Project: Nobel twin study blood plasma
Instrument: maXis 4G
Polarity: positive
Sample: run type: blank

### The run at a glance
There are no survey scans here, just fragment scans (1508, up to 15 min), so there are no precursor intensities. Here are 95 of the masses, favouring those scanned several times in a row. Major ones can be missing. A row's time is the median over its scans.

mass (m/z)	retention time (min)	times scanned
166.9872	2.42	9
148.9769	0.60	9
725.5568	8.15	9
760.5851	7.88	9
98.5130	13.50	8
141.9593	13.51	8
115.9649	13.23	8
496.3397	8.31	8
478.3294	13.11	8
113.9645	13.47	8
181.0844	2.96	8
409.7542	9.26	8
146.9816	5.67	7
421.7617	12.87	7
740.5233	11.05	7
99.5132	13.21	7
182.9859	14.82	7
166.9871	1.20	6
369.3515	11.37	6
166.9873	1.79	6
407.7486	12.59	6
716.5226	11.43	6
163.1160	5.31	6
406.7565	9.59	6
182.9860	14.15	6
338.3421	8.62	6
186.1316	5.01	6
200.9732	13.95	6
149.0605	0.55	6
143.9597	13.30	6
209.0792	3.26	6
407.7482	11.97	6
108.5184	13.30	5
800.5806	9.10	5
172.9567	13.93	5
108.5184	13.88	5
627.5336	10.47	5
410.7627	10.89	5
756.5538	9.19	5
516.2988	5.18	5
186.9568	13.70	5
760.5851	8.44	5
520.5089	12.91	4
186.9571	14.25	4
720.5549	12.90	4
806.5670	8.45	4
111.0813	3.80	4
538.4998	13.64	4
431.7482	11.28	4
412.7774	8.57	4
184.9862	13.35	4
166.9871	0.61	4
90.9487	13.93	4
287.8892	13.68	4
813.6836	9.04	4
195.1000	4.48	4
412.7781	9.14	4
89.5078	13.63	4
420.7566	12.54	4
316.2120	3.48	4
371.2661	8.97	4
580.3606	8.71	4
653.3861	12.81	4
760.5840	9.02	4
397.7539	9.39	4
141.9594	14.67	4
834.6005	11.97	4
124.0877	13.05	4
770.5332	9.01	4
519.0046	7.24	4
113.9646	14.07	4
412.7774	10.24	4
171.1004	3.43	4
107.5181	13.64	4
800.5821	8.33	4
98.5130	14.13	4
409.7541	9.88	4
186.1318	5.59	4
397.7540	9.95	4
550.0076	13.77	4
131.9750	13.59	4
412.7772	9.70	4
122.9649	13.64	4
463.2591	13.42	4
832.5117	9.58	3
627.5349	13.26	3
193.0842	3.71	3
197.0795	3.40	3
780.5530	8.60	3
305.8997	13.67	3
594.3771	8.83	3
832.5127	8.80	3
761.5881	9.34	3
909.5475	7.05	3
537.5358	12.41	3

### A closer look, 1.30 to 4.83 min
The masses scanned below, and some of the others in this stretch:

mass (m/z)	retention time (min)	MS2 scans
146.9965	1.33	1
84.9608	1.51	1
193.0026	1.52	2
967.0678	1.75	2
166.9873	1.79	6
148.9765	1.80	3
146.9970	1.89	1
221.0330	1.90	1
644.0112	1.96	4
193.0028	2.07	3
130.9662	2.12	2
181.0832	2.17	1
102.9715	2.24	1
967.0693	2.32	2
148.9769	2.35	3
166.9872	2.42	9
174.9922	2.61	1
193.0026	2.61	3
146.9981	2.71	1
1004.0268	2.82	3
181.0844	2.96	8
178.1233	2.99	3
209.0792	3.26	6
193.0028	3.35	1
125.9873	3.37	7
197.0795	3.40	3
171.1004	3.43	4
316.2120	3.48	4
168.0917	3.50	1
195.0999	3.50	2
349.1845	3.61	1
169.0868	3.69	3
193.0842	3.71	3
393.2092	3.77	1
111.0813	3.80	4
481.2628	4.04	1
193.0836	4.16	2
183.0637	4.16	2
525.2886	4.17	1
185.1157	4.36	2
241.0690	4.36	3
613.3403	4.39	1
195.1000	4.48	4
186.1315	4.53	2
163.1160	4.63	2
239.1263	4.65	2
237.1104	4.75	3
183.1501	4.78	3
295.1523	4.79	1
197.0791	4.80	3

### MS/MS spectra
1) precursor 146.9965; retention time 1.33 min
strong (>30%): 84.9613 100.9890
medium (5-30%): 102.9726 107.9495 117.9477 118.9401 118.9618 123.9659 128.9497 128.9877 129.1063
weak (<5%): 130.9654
Likely inorganic or metal-containing ion. (p = 0.65)

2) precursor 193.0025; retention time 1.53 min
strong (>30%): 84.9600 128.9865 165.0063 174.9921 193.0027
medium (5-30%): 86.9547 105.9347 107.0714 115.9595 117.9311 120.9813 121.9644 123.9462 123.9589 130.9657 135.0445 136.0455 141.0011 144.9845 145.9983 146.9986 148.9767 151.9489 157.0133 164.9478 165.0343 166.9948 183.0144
Losses from the precursor: H2O to 174.9921, CH2O2 + H2O to 128.9865.

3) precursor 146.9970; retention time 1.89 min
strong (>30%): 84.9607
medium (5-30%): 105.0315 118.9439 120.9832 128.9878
Likely inorganic or metal-containing ion. (p = 0.65)

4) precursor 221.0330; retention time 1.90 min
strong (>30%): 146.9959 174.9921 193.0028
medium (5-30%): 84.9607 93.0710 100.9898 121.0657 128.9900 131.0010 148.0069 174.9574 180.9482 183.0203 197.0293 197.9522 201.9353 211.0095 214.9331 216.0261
Losses from the precursor: C2H4 to 193.0028, C2H6O to 174.9921.

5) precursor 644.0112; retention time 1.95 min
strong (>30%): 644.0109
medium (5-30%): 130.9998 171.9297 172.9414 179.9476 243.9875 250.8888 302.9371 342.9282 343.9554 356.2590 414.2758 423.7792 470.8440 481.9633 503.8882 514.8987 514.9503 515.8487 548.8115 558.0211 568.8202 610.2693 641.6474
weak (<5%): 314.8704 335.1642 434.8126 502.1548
Likely inorganic or metal-containing ion. (p = 0.65)

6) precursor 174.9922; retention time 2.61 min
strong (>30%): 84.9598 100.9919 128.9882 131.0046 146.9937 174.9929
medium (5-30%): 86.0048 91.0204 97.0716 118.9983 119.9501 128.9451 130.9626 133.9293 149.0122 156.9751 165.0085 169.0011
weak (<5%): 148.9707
Reads as calcium adduct ion (CaC4H7O5+). (p = 0.92)

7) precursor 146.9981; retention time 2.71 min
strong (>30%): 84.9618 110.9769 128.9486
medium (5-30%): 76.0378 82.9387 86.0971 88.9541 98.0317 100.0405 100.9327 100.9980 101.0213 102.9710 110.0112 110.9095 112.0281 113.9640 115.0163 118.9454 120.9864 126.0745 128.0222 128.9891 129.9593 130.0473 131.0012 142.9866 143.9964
Losses from the precursor: 2 H2O to 110.9769.

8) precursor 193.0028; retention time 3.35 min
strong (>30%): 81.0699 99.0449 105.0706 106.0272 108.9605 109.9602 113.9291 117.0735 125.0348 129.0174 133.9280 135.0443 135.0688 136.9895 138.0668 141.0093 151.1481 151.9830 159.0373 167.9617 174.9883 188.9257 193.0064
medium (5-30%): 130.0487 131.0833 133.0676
No confident match or formula.

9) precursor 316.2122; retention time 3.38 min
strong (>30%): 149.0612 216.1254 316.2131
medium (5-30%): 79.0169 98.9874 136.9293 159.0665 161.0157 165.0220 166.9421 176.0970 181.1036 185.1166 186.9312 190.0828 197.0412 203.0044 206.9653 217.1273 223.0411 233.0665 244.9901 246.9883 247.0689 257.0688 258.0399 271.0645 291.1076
Best ion formula, uncertain: C16H30NO5+. The call may need more than this one scan. Much of the strong signal is not assigned to this ion.

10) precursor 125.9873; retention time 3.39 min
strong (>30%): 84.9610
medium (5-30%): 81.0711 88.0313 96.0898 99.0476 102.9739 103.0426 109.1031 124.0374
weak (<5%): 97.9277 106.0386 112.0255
Likely inorganic or metal-containing ion. This scan alone may not settle the call. (p = 0.77)

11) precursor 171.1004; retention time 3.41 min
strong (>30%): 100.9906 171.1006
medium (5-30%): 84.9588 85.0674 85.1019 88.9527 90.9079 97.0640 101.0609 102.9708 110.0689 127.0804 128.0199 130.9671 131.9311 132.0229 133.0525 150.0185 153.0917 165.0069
No confident match or formula.

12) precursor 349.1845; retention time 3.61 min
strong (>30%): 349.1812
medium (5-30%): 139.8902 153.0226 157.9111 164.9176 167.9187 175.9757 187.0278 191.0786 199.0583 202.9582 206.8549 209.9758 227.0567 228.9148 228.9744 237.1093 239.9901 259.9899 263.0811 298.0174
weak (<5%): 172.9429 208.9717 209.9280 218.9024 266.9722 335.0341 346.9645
Best ion formula, uncertain: C14H30NaO8+. This ion alone may not settle the call.

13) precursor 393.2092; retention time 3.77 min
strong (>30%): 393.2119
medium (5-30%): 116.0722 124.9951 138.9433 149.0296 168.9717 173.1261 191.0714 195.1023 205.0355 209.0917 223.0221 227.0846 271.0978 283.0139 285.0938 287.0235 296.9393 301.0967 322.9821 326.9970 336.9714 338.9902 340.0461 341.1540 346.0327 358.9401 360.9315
Composition C16H34NaO9+; not identified further. This ion alone may not settle the call.

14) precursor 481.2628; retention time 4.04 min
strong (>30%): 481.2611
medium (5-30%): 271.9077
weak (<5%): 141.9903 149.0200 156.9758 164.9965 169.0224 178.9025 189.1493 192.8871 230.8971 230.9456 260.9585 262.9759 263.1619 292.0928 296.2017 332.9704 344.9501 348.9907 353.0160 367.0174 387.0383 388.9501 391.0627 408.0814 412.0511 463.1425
Best ion formula, uncertain: C20H42NaO11+. This ion alone may not settle the call.

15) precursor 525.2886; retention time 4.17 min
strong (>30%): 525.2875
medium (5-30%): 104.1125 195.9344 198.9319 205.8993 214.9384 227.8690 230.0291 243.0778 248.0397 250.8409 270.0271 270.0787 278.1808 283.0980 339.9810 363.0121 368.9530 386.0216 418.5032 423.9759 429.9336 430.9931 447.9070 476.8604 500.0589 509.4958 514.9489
Best ion formula, uncertain: C22H46NaO12+. This ion alone may not settle the call.

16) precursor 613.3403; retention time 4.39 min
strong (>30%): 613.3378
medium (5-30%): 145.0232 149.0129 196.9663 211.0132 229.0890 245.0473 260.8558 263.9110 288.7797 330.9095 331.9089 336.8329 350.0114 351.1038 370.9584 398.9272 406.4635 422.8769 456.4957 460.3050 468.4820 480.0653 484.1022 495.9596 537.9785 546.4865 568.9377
Best ion formula, uncertain: C26H54NaO14+. This ion alone may not settle the call. Much of the strong signal is not assigned to this ion.

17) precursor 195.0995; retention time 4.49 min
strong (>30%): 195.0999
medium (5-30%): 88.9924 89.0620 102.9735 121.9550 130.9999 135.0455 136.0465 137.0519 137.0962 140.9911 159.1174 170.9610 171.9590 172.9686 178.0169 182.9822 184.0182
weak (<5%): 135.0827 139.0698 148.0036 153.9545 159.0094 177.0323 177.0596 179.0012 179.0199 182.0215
Unassigned.

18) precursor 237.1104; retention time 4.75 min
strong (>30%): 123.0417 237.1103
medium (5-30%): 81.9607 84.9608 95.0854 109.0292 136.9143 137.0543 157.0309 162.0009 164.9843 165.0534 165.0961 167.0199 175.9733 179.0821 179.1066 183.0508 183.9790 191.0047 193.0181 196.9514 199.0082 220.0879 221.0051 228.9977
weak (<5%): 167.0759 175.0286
Not annotated.

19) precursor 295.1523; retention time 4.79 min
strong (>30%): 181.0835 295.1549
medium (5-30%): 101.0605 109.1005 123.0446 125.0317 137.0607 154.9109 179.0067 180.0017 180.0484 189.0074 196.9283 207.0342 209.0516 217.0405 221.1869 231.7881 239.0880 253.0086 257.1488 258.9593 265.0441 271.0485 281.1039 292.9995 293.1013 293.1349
Not annotated.

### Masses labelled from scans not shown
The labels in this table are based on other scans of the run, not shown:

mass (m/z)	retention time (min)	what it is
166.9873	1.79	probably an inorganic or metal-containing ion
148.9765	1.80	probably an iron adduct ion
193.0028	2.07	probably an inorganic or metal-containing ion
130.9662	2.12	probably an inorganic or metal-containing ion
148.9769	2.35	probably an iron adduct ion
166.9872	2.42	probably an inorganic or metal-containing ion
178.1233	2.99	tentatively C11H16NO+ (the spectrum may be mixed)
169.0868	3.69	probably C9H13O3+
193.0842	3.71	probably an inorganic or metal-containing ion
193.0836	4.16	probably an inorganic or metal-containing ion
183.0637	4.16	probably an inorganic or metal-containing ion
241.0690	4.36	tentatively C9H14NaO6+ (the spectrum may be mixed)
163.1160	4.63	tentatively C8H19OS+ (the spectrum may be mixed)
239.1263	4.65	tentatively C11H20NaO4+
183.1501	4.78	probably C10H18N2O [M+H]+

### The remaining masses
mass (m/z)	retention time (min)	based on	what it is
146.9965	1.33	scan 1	probably an inorganic or metal-containing ion
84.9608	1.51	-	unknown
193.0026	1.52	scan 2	unknown
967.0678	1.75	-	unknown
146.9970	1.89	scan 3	probably an inorganic or metal-containing ion
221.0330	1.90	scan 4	unknown
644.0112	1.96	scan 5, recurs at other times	probably an inorganic or metal-containing ion (perhaps background, or a peak's tail)
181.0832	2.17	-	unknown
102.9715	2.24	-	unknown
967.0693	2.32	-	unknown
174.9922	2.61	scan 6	probably a calcium adduct ion
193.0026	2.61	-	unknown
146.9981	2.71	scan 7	unknown
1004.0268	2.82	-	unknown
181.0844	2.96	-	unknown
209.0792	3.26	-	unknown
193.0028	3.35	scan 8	unknown
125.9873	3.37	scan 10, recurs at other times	probably an inorganic or metal-containing ion (perhaps background, or a peak's tail)
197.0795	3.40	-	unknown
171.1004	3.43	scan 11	unknown
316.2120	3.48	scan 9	tentatively C16H30NO5+ (the spectrum may be mixed)
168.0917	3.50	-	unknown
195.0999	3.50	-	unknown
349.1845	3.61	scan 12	tentatively C14H30NaO8+
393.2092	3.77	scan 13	probably C16H34NaO9+
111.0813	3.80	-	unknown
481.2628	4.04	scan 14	tentatively C20H42NaO11+
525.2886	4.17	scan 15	tentatively C22H46NaO12+
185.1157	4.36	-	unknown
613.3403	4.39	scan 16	tentatively C26H54NaO14+ (the spectrum may be mixed)
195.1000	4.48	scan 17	unknown
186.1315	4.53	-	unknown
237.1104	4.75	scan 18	unknown
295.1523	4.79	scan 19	unknown
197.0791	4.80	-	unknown